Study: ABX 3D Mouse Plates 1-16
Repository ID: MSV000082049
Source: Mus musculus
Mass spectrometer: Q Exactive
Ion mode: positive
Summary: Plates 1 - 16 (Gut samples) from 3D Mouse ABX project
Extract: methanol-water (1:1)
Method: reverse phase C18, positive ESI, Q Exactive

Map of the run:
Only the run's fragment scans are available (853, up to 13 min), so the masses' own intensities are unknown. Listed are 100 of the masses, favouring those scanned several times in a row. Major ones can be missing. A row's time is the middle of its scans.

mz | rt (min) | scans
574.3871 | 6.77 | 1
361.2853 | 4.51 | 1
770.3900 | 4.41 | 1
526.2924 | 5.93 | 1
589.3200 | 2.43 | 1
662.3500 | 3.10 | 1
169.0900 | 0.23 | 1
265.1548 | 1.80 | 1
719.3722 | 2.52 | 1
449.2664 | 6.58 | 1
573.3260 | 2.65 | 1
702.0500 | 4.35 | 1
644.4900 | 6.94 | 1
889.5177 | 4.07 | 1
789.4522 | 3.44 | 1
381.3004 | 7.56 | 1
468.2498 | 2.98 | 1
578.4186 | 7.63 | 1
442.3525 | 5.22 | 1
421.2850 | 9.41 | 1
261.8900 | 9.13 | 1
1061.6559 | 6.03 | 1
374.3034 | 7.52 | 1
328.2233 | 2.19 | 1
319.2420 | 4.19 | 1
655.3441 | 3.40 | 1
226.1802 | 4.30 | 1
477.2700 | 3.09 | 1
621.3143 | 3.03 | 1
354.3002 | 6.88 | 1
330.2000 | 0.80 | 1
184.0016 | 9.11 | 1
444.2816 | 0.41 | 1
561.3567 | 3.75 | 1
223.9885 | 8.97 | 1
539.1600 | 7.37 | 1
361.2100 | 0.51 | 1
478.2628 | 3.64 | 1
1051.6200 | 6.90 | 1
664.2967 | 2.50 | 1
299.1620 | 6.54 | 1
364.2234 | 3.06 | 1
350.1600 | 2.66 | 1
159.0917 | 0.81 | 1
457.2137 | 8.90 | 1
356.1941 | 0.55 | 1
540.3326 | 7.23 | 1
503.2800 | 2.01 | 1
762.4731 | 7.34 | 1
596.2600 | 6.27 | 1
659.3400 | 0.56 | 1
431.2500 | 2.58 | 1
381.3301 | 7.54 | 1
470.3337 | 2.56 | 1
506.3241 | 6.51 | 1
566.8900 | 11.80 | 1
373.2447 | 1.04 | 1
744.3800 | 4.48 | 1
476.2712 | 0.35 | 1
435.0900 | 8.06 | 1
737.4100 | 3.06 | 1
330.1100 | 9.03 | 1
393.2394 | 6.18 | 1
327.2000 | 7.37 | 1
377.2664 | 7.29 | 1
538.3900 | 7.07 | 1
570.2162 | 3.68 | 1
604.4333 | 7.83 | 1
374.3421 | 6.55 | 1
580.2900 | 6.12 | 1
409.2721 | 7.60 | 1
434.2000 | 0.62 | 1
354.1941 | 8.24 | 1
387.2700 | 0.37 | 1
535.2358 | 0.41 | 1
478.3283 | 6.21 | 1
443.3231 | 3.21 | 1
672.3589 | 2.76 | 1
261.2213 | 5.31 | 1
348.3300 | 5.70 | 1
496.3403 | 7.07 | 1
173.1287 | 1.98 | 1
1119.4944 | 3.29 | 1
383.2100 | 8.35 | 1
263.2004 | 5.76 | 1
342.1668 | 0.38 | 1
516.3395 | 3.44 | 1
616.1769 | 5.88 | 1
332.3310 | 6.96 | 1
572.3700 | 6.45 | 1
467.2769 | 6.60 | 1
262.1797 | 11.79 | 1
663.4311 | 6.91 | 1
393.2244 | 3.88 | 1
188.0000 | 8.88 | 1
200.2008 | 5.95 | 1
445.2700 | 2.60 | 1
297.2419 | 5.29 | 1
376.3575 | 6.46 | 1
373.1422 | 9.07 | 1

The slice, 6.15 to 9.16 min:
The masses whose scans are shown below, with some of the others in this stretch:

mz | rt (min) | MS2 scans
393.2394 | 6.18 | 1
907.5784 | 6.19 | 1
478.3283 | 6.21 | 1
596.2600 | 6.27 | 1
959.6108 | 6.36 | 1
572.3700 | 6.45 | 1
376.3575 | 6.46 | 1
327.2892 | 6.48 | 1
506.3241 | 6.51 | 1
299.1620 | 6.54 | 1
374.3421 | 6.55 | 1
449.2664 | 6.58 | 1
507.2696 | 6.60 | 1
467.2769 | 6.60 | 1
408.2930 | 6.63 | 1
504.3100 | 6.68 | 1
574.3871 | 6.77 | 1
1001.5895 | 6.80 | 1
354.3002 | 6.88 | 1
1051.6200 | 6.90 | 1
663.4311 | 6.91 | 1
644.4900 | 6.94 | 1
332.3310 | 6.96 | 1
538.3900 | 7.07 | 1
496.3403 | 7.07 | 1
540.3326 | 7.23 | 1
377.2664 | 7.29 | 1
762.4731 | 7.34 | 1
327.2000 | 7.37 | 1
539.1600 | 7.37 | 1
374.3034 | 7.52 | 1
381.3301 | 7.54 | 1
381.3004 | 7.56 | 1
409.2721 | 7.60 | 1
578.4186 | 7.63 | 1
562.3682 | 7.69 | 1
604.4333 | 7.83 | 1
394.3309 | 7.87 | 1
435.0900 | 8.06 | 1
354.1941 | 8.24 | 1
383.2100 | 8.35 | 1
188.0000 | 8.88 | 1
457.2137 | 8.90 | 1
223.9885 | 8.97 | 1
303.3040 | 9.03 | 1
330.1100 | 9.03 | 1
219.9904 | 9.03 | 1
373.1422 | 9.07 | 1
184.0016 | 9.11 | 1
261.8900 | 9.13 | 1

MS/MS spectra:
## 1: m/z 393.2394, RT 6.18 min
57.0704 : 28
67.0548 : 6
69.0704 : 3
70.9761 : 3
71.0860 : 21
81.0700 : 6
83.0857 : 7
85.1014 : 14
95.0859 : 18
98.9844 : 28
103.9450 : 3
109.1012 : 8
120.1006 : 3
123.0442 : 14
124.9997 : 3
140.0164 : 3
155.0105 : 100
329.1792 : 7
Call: Ion formula C19H38O6P+; adduct and structure open. Likely class: Glycerophospholipids.
Peak assignments: m/z 57.0704 C4H9+; m/z 67.0548 C5H7+; m/z 71.0860 C5H11+; m/z 81.0700 C6H9+; m/z 83.0857 C6H11+; m/z 85.1014 C6H13+; m/z 95.0859 C7H11+; m/z 98.9844 H4O4P+; m/z 109.1012 C8H13+; m/z 123.0442 C7H7O2+; m/z 155.0105 C3H8O5P+

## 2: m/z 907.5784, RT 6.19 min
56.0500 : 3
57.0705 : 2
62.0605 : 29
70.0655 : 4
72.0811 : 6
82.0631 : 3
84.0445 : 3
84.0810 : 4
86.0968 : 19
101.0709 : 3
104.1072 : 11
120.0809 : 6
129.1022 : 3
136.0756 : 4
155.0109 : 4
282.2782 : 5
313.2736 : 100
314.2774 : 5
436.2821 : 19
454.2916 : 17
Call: Ion formula C42H89N2O14P2+; adduct and structure open. Likely class: Glycerophospholipids.
Peak assignments: m/z 62.0605 C2H8NO+; m/z 70.0655 C4H8N+; m/z 72.0811 C4H10N+; m/z 86.0968 C5H12N+; m/z 104.1072 C5H14NO+; m/z 120.0809 C8H10N+; m/z 136.0756 C8H10NO+; m/z 313.2736 C19H37O3+; m/z 436.2821 C21H43NO6P+

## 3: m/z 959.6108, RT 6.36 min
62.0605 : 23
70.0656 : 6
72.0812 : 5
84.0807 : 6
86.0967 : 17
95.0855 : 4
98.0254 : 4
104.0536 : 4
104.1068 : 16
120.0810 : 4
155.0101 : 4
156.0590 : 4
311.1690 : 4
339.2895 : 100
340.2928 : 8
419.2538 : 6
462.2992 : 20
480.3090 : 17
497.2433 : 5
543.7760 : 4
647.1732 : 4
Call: Ion formula C46H93N2O14P2+; adduct and structure open. Likely class: Glycerophospholipids.
Peak assignments: m/z 62.0605 C2H8NO+; m/z 70.0656 C4H8N+; m/z 72.0812 C4H10N+; m/z 84.0807 C5H10N+; m/z 86.0967 C5H12N+; m/z 95.0855 C7H11+; m/z 104.1068 C5H14NO+; m/z 339.2895 C21H39O3+; m/z 480.3090 C23H47NO7P+

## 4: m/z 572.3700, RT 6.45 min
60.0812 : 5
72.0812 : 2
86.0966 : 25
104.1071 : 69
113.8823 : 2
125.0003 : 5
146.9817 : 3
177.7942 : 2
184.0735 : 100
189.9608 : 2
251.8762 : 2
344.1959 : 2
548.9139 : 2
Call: [M+H]+ of LPC 22:4, C30H54NO7P.
Peak assignments: m/z 60.0812 C3H10N+; m/z 86.0966 C5H12N+; m/z 104.1071 C5H14NO+; m/z 125.0003 C2H6O4P+; m/z 184.0735 C5H15NO4P+

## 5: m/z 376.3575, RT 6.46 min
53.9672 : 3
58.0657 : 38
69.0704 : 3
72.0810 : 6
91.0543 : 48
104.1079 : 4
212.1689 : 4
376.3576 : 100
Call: C25H46NO+; most likely C25H46NO as [M]+. No structure assigned. Likely class: Benzene and substituted derivatives.
Peak assignments: m/z 58.0657 C3H8N+; m/z 69.0704 C5H9+; m/z 72.0810 C4H10N+; m/z 91.0543 C7H7+; m/z 104.1079 C5H14NO+; m/z 376.3576 precursor
Chance of each structure for C25H46NO [M]+: benzyl-dimethyl-(2-tetradecoxyethyl)azanium, CCCCCCCCCCCCCCOCC[N+](C)(C)Cc1ccccc1, p=0.10; CCCCCCCCCCCCCOCCC[N+](C)(C)Cc1ccccc1 (in silico), p=0.03; not listed, p=0.87

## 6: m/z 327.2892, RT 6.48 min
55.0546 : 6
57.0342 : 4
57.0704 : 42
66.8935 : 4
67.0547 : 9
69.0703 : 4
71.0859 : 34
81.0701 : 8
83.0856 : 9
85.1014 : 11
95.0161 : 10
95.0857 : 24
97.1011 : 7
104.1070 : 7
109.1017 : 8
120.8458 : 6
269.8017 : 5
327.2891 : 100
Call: Ion formula C20H39O3+; adduct and structure open. Likely class: Glycerolipids.
Peak assignments: m/z 55.0546 C4H7+; m/z 57.0342 C3H5O+; m/z 57.0704 C4H9+; m/z 67.0547 C5H7+; m/z 69.0703 C5H9+; m/z 71.0859 C5H11+; m/z 81.0701 C6H9+; m/z 83.0856 C6H11+; m/z 85.1014 C6H13+; m/z 95.0857 C7H11+; m/z 97.1011 C7H13+; m/z 109.1017 C8H13+; m/z 327.2891 precursor

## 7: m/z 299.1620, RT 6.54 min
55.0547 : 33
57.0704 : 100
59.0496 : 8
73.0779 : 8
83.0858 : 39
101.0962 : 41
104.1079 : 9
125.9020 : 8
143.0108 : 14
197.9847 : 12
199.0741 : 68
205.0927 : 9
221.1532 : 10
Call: C12H27O6P, seen as [M+H]+. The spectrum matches Bis(2-butoxyethyl) hydrogen phosphate, CCCCOCCOP(=O)(O)OCCOCCCC (MSI level 2).
Peak assignments: m/z 55.0547 C4H7+; m/z 57.0704 C4H9+; m/z 59.0496 C3H7O+; m/z 83.0858 C6H11+; m/z 101.0962 C6H13O+; m/z 143.0108 C2H8O5P+; m/z 199.0741 C6H16O5P+

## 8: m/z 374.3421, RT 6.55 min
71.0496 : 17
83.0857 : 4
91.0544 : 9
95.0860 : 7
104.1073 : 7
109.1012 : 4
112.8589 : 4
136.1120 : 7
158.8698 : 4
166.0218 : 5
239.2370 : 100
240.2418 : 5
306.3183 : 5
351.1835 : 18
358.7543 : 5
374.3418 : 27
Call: C25H44NO+; most likely C25H44NO as [M]+. No structure assigned. Likely class: Benzene and substituted derivatives.
Peak assignments: m/z 71.0496 C4H7O+; m/z 83.0857 C6H11+; m/z 91.0544 C7H7+; m/z 95.0860 C7H11+; m/z 104.1073 C5H14NO+; m/z 136.1120 C9H14N+; m/z 239.2370 C16H31O+; m/z 374.3418 precursor
Chance of each structure for C25H44NO [M]+: CCCCCCCCCCCC(=O)CCCC[N+](C)(C)Cc1ccccc1 (in silico), p=0.15; CCCCCCCCCCCCC(=O)CCC[N+](C)(C)Cc1ccccc1 (in silico), p=0.06; not listed, p=0.79

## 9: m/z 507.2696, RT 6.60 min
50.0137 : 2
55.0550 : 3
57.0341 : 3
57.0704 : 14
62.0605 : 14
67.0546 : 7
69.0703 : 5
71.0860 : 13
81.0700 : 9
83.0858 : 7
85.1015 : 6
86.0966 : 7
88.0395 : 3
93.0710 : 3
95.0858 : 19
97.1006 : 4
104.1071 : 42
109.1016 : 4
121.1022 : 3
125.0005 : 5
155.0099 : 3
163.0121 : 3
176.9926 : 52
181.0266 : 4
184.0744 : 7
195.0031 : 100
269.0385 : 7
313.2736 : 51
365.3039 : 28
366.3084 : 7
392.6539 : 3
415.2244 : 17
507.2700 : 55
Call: [M+Na]+ of LPG 16:0, C22H45O9P.
Peak assignments: m/z 57.0704 C4H9+; m/z 67.0546 C5H7+; m/z 69.0703 C5H9+; m/z 71.0860 C5H11+; m/z 81.0700 C6H9+; m/z 83.0858 C6H11+; m/z 85.1015 C6H13+; m/z 95.0858 C7H11+; m/z 176.9926 C3H7NaO5P+; m/z 195.0031 C3H9NaO6P+; m/z 313.2736 C19H37O3+; m/z 365.3039 C21H42NaO3+; m/z 415.2244 C21H36O6P+; m/z 507.2700 precursor

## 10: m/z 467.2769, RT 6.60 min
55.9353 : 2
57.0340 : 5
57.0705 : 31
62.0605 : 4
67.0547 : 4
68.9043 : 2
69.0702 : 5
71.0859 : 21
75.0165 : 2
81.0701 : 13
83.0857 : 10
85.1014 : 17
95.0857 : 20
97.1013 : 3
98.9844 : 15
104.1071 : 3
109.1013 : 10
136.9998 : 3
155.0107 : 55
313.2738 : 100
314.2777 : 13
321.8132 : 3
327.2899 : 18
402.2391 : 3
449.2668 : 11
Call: Best ion formula, uncertain: C22H44O8P+. Likely class: Glycerophospholipids.
Peak assignments: m/z 57.0340 C3H5O+; m/z 57.0705 C4H9+; m/z 69.0702 C5H9+; m/z 71.0859 C5H11+; m/z 81.0701 C6H9+; m/z 83.0857 C6H11+; m/z 85.1014 C6H13+; m/z 95.0857 C7H11+; m/z 98.9844 H4O4P+; m/z 109.1013 C8H13+; m/z 155.0107 C3H8O5P+; m/z 313.2738 C19H37O3+; m/z 327.2899 C20H39O3+; m/z 449.2668 C22H42O7P+

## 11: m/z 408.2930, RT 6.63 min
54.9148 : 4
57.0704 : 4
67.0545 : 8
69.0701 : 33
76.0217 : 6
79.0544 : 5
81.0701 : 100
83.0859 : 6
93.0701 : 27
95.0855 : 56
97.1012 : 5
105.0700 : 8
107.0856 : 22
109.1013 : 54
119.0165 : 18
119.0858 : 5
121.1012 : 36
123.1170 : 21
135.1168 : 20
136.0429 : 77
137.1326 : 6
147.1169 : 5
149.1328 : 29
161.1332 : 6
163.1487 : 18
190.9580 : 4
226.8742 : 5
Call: C24H42NO2S+; most likely C24H41NO2S as [M+H]+. No structure assigned. Likely class: Prenol lipids.
Peak assignments: m/z 67.0545 C5H7+; m/z 69.0701 C5H9+; m/z 76.0217 C2H6NS+; m/z 79.0544 C6H7+; m/z 81.0701 C6H9+; m/z 83.0859 C6H11+; m/z 93.0701 C7H9+; m/z 95.0855 C7H11+; m/z 97.1012 C7H13+; m/z 105.0700 C8H9+; m/z 107.0856 C8H11+; m/z 109.1013 C8H13+; m/z 119.0165 C4H7O2S+; m/z 119.0858 C9H11+; m/z 121.1012 C9H13+; m/z 123.1170 C9H15+; m/z 135.1168 C10H15+; m/z 136.0429 C4H10NO2S+; m/z 137.1326 C10H17+; m/z 147.1169 C11H15+; m/z 149.1328 C11H17+; m/z 161.1332 C12H17+; m/z 163.1487 C12H19+
Chance of each structure for C24H41NO2S [M+H]+: COC(=O)C(N)CSCC=C(C)CCC=C(C)CCC=C(C)CCC=C(C)C, p=0.37; COC(=O)C(CS)NCC=C(C)CCC=C(C)CCC=C(C)CCC=C(C)C, p=0.04; COC(=O)C(N)CSC(C=C(C)CCC=C(C)C)CC=C(C)CCC=C(C)C, p=0.03; not listed, p=0.56

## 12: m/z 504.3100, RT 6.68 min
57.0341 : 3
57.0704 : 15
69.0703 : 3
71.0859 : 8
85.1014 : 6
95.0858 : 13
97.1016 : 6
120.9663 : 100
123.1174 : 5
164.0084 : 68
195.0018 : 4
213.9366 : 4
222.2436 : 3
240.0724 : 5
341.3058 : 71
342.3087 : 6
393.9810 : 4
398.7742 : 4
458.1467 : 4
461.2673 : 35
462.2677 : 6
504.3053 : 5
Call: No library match. No formula scored well. By mass alone: 97.1016 C7H13+, 95.0858 C7H11+, 85.1014 C6H13+, 71.0859 C5H11+, 57.0704 C4H9+.

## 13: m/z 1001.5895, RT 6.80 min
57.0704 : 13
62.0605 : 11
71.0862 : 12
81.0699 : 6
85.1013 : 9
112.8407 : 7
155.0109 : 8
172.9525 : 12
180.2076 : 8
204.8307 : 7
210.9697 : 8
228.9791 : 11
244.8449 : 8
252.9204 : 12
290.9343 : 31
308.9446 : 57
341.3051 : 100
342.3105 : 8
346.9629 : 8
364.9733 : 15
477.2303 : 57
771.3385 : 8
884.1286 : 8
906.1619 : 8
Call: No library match. No formula scored well. By mass alone: 85.1013 C6H13+, 81.0699 C6H9+, 71.0862 C5H11+, 62.0605 C2H8NO+, 57.0704 C4H9+.

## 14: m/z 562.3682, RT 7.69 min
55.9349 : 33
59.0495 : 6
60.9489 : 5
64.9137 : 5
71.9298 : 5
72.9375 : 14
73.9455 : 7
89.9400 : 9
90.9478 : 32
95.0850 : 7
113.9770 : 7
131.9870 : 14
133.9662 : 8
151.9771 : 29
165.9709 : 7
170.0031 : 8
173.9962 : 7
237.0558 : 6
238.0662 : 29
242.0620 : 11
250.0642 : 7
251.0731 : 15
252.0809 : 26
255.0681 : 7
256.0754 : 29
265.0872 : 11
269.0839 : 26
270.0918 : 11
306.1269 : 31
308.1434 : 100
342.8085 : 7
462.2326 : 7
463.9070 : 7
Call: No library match. No formula scored well. By mass alone: 95.0850 C7H11+, 59.0495 C3H7O+.

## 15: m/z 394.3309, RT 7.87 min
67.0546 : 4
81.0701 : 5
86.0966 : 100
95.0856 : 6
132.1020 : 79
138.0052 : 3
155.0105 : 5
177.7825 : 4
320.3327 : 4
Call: Probably FA 18:2 amide of leucine, C24H43NO3, as [M+H]+.
Peak assignments: m/z 81.0701 C6H9+; m/z 86.0966 C5H12N+; m/z 95.0856 C7H11+; m/z 132.1020 C6H14NO2+; m/z 320.3327 C22H42N+

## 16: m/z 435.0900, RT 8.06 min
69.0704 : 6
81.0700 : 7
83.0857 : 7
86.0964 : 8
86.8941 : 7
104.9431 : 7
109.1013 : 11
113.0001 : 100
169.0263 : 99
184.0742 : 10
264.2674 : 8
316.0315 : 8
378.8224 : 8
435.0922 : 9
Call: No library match. No formula scored well. By mass alone: 109.1013 C8H13+, 86.0964 C5H12N+, 83.0857 C6H11+, 81.0700 C6H9+, 69.0704 C5H9+.

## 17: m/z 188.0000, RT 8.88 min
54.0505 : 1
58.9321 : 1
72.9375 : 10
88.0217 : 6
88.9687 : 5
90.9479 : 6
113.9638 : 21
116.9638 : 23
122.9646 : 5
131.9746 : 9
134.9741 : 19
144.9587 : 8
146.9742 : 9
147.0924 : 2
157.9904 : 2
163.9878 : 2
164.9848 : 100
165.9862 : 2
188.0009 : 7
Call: Likely inorganic or metal-containing ion.

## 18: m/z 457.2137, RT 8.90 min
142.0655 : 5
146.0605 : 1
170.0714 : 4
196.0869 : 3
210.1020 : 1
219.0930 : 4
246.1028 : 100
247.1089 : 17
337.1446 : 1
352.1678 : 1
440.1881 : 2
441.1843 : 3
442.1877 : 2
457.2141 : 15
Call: Tentatively Sudan Black B, CC1(C)Nc2cccc3c(N=Nc4ccc(N=Nc5ccccc5)c5ccccc45)ccc(c23)N1 (C29H24N6, [M+H]+).
Peak assignments: m/z 142.0655 C10H8N+; m/z 246.1028 C16H12N3+; m/z 457.2141 precursor
Chance of each structure for C29H24N6 [M+H]+: Sudan Black B, CC1(C)Nc2cccc3c(N=Nc4ccc(N=Nc5ccccc5)c5ccccc45)ccc(c23)N1, p=0.68; CC1(C)Nc2cccc3ccc(N=Nc4ccc(N=Nc5ccccc5)c5ccccc45)c(c23)N1, p=0.08; not listed, p=0.24

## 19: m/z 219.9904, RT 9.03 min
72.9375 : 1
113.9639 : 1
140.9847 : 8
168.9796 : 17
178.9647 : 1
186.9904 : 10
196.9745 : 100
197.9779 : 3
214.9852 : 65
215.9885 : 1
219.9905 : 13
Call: Likely inorganic or metal-containing ion.

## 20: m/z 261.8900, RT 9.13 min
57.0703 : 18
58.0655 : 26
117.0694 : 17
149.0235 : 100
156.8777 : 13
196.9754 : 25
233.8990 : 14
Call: Likely inorganic or metal-containing ion. This scan alone may not settle the call.

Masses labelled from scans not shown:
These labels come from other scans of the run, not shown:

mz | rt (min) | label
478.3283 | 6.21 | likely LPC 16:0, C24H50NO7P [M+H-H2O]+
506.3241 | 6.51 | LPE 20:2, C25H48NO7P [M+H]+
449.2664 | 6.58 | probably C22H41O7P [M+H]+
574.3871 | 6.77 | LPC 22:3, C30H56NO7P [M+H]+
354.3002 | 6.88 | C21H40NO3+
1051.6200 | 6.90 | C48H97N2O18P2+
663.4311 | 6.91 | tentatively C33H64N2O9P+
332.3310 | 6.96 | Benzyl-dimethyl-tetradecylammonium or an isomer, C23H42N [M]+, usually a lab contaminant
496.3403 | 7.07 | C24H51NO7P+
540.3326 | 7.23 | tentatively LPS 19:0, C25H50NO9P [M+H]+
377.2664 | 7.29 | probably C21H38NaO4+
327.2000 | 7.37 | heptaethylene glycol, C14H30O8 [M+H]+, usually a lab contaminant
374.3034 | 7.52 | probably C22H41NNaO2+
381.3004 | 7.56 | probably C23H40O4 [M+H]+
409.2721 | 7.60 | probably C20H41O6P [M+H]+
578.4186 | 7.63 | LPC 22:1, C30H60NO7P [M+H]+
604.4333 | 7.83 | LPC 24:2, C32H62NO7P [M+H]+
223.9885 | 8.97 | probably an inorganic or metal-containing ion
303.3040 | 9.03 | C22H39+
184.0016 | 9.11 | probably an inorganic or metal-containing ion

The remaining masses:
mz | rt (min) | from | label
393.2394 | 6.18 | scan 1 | C19H38O6P+
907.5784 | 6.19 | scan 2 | C42H89N2O14P2+
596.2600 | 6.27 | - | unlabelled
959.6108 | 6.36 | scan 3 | C46H93N2O14P2+
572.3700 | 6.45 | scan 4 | LPC 22:4, C30H54NO7P [M+H]+
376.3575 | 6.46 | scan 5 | probably C25H46NO [M]+
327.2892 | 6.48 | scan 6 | C20H39O3+
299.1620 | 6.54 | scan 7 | putatively Bis(2-butoxyethyl) hydrogen phosphate, C12H27O6P [M+H]+, usually a lab contaminant
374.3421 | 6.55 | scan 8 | probably C25H44NO [M]+
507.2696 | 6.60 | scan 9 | LPG 16:0, C22H45O9P [M+Na]+
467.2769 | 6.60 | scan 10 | tentatively C22H44O8P+
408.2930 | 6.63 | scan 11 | probably C24H41NO2S [M+H]+
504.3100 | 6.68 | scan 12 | unlabelled
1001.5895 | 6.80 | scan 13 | unlabelled
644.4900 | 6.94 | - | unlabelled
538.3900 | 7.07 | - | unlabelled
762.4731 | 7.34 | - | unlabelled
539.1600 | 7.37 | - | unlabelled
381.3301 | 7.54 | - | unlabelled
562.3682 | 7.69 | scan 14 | unlabelled
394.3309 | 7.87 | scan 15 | likely FA 18:2 amide of leucine, C24H43NO3 [M+H]+
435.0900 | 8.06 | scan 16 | unlabelled
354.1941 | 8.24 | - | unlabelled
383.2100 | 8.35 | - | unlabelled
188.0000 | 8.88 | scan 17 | probably an inorganic or metal-containing ion
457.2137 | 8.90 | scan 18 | tentatively Sudan Black B, C29H24N6 [M+H]+, usually a lab contaminant
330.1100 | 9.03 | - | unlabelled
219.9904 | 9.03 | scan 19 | probably an inorganic or metal-containing ion
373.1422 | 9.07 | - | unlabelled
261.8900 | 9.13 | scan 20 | probably an inorganic or metal-containing ion